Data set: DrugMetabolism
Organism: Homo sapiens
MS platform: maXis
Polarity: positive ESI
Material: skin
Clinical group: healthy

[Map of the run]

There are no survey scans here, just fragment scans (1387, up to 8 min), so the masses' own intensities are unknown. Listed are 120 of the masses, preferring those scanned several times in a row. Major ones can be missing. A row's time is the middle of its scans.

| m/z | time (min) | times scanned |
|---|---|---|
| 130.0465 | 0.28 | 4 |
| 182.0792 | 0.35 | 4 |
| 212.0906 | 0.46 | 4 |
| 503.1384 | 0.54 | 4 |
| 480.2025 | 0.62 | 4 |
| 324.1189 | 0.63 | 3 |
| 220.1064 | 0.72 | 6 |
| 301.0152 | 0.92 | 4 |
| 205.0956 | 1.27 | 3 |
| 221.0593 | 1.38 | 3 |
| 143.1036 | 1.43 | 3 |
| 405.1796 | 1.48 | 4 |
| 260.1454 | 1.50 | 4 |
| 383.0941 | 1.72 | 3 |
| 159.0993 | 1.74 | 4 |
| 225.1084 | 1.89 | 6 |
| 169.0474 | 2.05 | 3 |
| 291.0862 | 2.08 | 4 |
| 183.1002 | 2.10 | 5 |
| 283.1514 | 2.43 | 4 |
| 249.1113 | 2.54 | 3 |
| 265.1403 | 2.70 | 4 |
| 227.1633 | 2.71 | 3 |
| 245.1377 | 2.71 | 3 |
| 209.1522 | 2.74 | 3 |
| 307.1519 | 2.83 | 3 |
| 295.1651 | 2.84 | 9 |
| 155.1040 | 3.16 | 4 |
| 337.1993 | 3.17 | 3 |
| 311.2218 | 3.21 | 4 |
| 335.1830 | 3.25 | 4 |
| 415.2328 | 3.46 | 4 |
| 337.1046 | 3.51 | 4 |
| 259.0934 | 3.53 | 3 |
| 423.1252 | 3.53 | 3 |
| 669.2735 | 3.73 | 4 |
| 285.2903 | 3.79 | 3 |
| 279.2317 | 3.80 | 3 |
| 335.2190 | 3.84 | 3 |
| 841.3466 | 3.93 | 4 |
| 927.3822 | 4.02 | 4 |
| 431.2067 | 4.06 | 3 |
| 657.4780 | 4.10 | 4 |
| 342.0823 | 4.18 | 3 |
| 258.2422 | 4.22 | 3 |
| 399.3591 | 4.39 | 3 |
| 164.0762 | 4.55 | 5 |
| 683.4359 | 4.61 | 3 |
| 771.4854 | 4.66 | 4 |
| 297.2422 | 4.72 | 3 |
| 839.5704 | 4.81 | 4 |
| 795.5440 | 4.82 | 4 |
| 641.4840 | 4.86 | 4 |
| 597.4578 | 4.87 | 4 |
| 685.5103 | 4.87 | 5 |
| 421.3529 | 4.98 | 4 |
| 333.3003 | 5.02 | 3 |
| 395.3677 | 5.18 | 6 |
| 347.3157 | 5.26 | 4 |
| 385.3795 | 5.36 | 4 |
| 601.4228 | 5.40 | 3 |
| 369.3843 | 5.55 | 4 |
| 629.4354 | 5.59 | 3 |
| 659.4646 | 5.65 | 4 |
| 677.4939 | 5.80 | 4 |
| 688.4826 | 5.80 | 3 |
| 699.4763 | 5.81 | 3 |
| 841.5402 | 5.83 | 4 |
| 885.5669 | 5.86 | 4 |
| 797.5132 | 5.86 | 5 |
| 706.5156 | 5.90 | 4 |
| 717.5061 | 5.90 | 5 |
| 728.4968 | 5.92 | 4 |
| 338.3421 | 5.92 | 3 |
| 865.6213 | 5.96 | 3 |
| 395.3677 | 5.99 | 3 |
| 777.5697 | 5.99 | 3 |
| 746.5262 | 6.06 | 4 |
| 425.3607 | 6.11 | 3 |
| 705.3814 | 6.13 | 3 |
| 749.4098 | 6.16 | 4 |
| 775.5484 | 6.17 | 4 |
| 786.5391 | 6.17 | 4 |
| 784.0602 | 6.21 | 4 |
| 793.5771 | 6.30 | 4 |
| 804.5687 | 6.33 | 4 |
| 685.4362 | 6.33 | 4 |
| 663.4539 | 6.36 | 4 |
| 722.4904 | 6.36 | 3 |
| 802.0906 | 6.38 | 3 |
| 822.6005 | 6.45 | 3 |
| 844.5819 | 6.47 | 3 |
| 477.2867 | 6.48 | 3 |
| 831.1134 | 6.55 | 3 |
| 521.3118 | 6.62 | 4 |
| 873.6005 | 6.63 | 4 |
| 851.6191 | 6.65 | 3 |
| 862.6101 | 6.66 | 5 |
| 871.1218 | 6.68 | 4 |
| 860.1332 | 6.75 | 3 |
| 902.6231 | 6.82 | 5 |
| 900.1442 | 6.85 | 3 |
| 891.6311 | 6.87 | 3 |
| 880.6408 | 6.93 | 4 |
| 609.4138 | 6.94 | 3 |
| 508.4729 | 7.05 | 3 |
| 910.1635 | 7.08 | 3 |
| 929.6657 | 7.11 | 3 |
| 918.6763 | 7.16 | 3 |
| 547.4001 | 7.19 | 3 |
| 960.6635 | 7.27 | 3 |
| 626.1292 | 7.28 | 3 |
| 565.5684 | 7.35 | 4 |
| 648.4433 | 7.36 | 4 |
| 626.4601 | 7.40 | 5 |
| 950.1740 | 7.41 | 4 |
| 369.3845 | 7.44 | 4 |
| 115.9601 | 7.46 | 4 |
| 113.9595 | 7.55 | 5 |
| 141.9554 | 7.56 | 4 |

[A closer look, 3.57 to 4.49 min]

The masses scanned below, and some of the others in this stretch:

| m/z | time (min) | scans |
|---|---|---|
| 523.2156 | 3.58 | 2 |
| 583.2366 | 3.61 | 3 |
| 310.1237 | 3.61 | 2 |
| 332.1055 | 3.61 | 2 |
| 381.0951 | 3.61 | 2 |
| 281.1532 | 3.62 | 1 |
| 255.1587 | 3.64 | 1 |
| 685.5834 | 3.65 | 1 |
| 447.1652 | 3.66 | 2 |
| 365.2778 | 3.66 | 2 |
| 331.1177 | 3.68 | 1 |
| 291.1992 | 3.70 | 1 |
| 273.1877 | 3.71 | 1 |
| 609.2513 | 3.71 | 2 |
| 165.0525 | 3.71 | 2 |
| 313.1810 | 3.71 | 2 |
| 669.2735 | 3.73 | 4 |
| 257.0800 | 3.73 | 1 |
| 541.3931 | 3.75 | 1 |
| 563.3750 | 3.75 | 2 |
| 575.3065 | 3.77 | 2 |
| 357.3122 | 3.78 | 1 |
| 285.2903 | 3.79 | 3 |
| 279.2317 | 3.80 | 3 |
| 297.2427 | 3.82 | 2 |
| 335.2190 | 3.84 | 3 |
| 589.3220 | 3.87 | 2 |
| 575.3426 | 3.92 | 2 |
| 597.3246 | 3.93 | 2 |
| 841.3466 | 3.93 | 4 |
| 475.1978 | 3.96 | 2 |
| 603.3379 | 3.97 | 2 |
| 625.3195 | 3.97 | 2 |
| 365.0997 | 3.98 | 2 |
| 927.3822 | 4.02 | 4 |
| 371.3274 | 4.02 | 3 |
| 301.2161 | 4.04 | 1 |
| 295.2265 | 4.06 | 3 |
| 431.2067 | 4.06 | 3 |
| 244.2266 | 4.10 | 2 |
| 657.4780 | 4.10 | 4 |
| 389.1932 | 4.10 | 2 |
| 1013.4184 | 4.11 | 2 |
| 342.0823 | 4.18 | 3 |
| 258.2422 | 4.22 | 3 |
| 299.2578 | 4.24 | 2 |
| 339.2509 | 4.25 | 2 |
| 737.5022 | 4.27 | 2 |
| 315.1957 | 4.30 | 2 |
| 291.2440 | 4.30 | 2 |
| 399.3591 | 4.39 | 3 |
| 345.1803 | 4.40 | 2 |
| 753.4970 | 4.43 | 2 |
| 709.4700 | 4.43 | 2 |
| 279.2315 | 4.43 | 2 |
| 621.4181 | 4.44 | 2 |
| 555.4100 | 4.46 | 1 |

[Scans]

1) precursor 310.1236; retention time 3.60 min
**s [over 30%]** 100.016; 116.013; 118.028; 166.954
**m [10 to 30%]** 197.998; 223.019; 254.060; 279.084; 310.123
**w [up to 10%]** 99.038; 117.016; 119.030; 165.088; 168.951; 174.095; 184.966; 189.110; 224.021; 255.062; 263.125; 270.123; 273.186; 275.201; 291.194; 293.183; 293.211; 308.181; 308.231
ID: Ion C12H25NO4PS+, likely [M+H]+ of C12H24NO4PS; structure open. Estimated probability 0.82.
Fragment ions:
  310.123: C12H25NO4PS+ (precursor)
  254.060: C8H17NO4PS+ (C4H8 lost)
  223.019: C7H12O4PS+ (C5H13N lost)
  197.998: C4H9NO4PS+ (C8H16 lost)
  166.954: C3H4O4PS+ (C9H21N lost)
  118.028: C7H4NO+

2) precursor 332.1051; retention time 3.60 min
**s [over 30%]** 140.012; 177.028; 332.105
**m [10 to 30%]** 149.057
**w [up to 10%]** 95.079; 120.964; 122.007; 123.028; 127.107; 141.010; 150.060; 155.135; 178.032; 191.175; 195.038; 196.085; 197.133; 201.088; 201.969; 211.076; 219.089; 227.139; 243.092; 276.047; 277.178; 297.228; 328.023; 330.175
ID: Appears at about the same time as scan 1, and together they fit one molecule, C12H24NO4PS, as [M+H]+ there and [M+Na]+ here. That would make the ion C12H24NNaO4PS+.

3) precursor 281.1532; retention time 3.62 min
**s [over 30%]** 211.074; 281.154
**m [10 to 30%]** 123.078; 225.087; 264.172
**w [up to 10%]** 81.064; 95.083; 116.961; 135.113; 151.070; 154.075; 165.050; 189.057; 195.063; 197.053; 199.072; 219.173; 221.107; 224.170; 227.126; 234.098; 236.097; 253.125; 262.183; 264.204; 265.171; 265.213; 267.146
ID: Ion formula C19H21O2+; adduct and structure open. This scan alone may not settle the call.

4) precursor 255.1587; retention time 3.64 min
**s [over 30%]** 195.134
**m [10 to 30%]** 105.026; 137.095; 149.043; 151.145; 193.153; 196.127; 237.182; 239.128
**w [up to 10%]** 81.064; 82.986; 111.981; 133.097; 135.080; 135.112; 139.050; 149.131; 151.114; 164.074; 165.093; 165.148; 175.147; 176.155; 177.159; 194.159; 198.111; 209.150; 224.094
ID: Ion formula probably C12H24NaO4+. This scan alone may not settle the call. Estimated probability 0.90.
Fragment ions:
  209.150: C11H22NaO2+ (CH2O2 lost)
  195.134: C10H20NaO2+ (C2H4O2 lost)
  135.080: C9H11O+

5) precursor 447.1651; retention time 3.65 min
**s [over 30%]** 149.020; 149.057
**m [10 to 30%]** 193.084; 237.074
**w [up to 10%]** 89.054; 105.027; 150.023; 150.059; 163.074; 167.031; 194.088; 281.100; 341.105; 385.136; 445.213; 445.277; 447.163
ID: Ion formula probably C23H27O9+. This scan alone may not settle the call. Much of the strong signal is not assigned to this ion.

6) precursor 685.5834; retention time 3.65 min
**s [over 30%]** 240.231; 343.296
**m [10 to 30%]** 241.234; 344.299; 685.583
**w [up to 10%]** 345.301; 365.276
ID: Ion formula C38H77N4O6+; adduct and structure open. Estimated probability 0.97.
Fragment ions:
  685.583: C38H77N4O6+ (precursor)
  240.231: C15H30NO+

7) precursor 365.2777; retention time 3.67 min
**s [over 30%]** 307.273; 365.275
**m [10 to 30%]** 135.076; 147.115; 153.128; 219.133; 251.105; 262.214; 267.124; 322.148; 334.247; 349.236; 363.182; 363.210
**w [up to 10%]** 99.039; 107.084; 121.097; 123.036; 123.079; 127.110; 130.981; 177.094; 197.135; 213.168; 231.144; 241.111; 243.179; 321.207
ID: Ion formula probably C19H38N2NaO3+. This scan alone may not settle the call.

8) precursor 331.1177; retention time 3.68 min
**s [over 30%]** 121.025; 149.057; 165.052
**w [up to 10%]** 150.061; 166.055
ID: Ion C18H19O6+, likely [M+H]+ of C18H18O6; structure open. Estimated probability 0.92. Class: Benzene and substituted derivatives. This scan alone may not settle the call.
Candidates for C18H18O6 [M+H]+, with the chance of each:
  0.07 O=C(OCCOCCOC(=O)c1ccc(O)cc1)c1ccccc1 (in silico)
  0.04 O=C(OCCOCCOC(=O)c1ccccc1O)c1ccccc1 (in silico)
  0.89 other
Fragment ions:
  165.052: C9H9O3+ (C9H10O3 lost)

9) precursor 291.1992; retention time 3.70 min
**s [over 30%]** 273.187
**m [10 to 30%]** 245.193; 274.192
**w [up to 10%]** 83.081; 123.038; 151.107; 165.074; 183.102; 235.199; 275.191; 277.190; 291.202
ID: Neutral losses: H2O to 273.187, CH2O2 to 245.193. Ranked ion formulas (unconfirmed): C15H31O3S+, score 0.55. The first would be C15H30O3S as [M+H]+. Assuming C15H31O3S+: fragments: 273.187 C15H29O2S+, 245.193 C14H29OS+. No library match.

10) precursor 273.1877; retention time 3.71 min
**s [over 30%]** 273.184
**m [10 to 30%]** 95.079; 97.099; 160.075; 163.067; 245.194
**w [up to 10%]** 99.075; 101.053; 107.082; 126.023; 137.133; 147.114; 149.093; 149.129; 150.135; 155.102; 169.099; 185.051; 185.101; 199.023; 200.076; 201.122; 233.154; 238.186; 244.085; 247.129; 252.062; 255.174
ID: Neutral losses: H2O to 255.174, CO to 245.194. Low-mass fragments fit 137.133 C10H17+, 97.099 C7H13+. No confident formula. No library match.

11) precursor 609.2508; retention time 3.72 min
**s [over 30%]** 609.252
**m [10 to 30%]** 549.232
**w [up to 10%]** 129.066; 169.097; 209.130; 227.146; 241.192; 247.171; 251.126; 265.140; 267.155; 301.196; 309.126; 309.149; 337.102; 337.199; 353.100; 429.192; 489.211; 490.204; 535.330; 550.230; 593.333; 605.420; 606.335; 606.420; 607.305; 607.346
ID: Ion formula probably C28H42NaO13+. This scan alone may not settle the call.

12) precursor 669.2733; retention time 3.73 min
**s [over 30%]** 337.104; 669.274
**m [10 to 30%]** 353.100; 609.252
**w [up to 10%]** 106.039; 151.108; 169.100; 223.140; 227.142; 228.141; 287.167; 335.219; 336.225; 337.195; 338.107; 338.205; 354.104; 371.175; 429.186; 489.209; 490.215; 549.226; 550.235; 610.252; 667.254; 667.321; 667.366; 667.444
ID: Ion formula probably C30H46NaO15+. Estimated probability 0.69.
Fragment ions:
  669.274: C30H46NaO15+ (precursor)
  489.209: C24H34NaO9+ (C6H12O6 lost)
  429.186: C22H30NaO7+
  169.100: C13H13+
  151.108: C8H16NaO+

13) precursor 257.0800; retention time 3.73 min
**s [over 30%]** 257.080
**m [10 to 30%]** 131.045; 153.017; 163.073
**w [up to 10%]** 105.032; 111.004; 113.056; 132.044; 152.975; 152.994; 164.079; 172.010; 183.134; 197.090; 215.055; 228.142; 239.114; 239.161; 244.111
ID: Ranked ion formulas (unconfirmed): C9H14N4O3P+, score 0.09. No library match.

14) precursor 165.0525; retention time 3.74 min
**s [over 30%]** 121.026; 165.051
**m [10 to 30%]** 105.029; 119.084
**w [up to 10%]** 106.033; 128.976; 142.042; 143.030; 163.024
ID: Ion C7H10NaO3+, likely [M+Na]+ of C7H10O3; structure open. This scan alone may not settle the call. Estimated probability 0.70.
Candidates for C7H10O3 [M+Na]+, with the chance of each:
  0.18 2-Ethyl-4-Hydroxy-5-Methylfuran-3(2h)-One, CCC1OC(C)=C(O)C1=O
  0.03 5-Ethyl-3-hydroxy-4-methyl-2(5H)-furanone, (+)-, CCC1OC(=O)C(O)=C1C
  0.79 other
Fragment ions:
  165.051: C7H10NaO3+ (precursor)
  105.029: C5H6NaO+ (C2H4O2 lost)

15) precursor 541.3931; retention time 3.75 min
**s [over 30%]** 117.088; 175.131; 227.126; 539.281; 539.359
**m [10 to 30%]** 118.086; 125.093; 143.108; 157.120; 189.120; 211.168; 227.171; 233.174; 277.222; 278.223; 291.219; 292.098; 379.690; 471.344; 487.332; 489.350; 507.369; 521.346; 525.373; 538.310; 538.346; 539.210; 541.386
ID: Ion formula probably C27H57O10+. This scan alone may not settle the call. Much of the strong signal is not assigned to this ion.

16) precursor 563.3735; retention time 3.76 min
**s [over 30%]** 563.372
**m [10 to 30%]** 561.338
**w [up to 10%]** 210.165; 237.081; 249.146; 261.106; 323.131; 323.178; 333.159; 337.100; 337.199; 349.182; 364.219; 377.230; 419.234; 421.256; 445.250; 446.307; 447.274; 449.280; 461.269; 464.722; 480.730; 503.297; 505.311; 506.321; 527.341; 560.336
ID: Ion formula probably C27H56NaO10+. Another ion of the same compound would help confirm this.

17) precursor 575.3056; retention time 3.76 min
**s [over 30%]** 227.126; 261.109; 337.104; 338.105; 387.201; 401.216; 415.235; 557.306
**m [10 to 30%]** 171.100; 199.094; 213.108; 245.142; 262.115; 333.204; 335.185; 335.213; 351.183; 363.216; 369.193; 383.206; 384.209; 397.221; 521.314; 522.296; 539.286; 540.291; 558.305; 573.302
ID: Ion formula C28H47O12+; adduct and structure open. This scan alone may not settle the call. Estimated probability 0.95.
Fragment ions:
  539.286: C28H43O10+ (2 H2O lost)
  401.216: C20H33O8+ (C8H14O4 lost)
  397.221: C21H33O7+ (C7H14O5 lost)
  387.201: C19H31O8+ (C9H16O4 lost)
  383.206: C20H31O7+ (C8H16O5 lost)
  363.216: C21H31O5+
  335.185: C19H27O5+
  333.204: C20H29O4+
  261.109: C15H17O4+
  227.126: C12H19O4+
  199.094: C10H15O4+
  171.100: C9H15O3+

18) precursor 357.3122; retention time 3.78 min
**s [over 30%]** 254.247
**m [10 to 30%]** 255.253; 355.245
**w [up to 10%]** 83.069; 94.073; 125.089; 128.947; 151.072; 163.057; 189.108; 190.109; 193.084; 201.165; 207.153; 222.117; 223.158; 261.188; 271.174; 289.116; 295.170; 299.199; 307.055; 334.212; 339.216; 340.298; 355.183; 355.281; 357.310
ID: Ranked ion formulas (unconfirmed): C20H41N2O3+, score 0.20. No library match.

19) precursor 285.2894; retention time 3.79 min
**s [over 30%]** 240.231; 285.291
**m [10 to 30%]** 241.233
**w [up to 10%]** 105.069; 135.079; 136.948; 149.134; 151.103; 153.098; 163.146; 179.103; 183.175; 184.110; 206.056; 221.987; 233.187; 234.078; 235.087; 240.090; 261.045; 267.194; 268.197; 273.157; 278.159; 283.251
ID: Ion formula probably C17H37N2O+. Estimated probability 0.61.
Candidates for C17H36N2O [M+H]+, with the chance of each:
  0.14 N-[3-(Dimethylamino)propyl]dodecanamide, CCCCCCCCCCCC(=O)NCCCN(C)C
  0.08 N-[2-(dimethylamino)ethyl]tridecanamide, CCCCCCCCCCCCC(=O)NCCN(C)C
  0.04 N-[3-(ethylamino)propyl]dodecanamide, CCCCCCCCCCCC(=O)NCCCNCC
  0.74 other
Fragment ions:
  285.291: C17H37N2O+ (precursor)
  240.231: C15H30NO+ (C2H7N lost)
  183.175: C12H23O+ (C5H14N2 lost)

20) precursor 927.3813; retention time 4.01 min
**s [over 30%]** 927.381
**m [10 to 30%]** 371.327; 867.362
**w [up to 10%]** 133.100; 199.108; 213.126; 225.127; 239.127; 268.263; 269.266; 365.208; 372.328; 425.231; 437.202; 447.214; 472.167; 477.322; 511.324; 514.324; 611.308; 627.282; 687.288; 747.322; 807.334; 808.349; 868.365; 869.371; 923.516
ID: Neutral losses: C2H4O2 to 867.362, C6H12O6 to 747.322. No confident formula. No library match.

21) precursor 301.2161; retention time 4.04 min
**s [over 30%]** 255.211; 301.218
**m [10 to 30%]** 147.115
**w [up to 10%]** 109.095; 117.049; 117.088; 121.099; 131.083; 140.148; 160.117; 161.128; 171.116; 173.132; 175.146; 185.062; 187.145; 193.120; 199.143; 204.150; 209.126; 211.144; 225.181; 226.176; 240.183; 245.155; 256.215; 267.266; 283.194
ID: Ion formula C20H29O2+; adduct and structure open. Estimated probability 0.92.
Fragment ions:
  301.218: C20H29O2+ (precursor)
  255.211: C19H27+ (CH2O2 lost)
  245.155: C16H21O2+ (C4H8 lost)
  193.120: C12H17O2+ (C8H12 lost)
  187.145: C14H19+ (C6H10O2 lost)
  175.146: C13H19+ (C7H10O2 lost)
  173.132: C13H17+ (C7H12O2 lost)
  171.116: C13H15+ (C7H14O2 lost)
  147.115: C11H15+ (C9H14O2 lost)
  131.083: C10H11+ (C10H18O2 lost)

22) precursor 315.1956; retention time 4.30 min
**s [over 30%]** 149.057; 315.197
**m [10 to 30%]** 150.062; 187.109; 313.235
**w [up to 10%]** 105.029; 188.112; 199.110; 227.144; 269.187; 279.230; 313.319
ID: Ion formula probably C18H28NaO3+. Another ion of the same compound would help confirm this. Estimated probability 0.84.
Fragment ions:
  149.057: C7H10NaO2+ (C11H18O lost)
  105.029: C5H6NaO+

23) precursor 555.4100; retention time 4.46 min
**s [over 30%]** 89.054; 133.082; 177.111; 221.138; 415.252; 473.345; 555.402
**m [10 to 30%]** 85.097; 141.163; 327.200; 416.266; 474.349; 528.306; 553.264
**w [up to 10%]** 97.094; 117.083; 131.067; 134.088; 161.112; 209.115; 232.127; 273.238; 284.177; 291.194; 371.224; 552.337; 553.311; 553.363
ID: Ion formula probably C28H59O10+. Estimated probability 0.81.
Candidates for C28H58O10 [M+H]+, with the chance of each:
  0.31 CCCCCCCCCCOCCOCCOCCOCCOCCOCCOCCOCCOCCO
  0.04 CCCCCCC(CCC)OCCOCCOCCOCCOCCOCCOCCOCCOCCO
  0.65 other
Fragment ions:
  555.402: C28H59O10+ (precursor)
  473.345: C26H49O7+
  415.252: C18H39O10+ (C10H20 lost)
  371.224: C16H35O9+ (C12H24O lost)
  327.200: C14H31O8+
  291.194: C18H27O3+
  221.138: C10H21O5+
  209.115: C12H17O3+
  177.111: C8H17O4+
  141.163: C10H21+

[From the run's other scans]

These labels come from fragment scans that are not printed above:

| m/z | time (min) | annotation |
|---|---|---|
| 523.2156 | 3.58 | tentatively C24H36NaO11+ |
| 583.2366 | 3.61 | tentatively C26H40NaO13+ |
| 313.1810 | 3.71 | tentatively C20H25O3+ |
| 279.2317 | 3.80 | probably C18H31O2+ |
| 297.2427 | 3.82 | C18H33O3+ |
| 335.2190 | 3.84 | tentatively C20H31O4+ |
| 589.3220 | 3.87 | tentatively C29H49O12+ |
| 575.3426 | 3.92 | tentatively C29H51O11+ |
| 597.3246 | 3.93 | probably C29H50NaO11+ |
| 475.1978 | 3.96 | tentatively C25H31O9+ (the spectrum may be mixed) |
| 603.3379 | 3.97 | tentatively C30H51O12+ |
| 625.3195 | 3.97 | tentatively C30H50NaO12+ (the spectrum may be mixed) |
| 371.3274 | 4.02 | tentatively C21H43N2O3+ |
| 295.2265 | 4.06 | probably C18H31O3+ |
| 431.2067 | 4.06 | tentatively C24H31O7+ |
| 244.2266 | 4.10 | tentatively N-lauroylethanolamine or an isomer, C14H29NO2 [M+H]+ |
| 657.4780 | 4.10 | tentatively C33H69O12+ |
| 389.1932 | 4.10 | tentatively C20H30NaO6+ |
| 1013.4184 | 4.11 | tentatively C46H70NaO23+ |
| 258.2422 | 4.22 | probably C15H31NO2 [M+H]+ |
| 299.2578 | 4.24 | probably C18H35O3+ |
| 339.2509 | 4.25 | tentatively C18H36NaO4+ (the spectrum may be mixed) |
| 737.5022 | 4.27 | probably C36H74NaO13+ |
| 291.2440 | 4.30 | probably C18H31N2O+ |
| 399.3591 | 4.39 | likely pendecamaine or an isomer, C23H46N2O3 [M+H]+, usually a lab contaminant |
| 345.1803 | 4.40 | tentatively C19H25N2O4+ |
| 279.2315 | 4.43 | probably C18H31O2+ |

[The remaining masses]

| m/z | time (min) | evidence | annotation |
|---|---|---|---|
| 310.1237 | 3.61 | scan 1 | probably C12H24NO4PS [M+H]+ |
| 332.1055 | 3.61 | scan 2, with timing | probably [M+Na]+ of the molecule that gives 310.1237 (C12H24NO4PS) |
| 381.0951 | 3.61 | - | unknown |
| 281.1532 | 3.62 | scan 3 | probably C19H21O2+ |
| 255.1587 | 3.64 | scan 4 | tentatively C12H24NaO4+ |
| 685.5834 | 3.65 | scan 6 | C38H77N4O6+ |
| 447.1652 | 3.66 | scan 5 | tentatively C23H27O9+ (the spectrum may be mixed) |
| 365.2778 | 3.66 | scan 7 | tentatively C19H38N2NaO3+ |
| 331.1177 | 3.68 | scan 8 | probably C18H18O6 [M+H]+ |
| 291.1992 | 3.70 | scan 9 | unknown |
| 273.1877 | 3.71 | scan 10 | unknown |
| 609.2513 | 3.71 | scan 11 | tentatively C28H42NaO13+ |
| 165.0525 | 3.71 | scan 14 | probably C7H10O3 [M+Na]+ |
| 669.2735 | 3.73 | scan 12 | tentatively C30H46NaO15+ |
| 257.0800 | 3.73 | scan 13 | unknown |
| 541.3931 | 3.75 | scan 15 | tentatively C27H57O10+ (the spectrum may be mixed) |
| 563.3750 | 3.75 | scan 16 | tentatively C27H56NaO10+ |
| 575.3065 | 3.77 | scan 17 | probably C28H47O12+ |
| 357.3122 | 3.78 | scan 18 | unknown |
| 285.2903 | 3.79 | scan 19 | tentatively C17H37N2O+ |
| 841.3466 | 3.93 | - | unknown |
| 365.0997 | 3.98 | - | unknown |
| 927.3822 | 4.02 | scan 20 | unknown |
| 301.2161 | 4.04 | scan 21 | C20H29O2+ |
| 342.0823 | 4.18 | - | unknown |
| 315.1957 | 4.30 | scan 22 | tentatively C18H28NaO3+ |
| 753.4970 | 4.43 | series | likely a PEG-type polymer or detergent, one of a series 44.026 Da apart in neutral mass |
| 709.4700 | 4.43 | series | likely a PEG-type polymer or detergent, one of a series 44.026 Da apart in neutral mass |
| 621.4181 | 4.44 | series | likely a PEG-type polymer or detergent, one of a series 44.026 Da apart in neutral mass |
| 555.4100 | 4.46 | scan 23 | tentatively C28H59O10+ |

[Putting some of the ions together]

- At 3.61 min, 2 masses probably come from one molecule, C12H24NO4PS: 310.1237 [M+H]+ and 332.1055 [M+Na]+.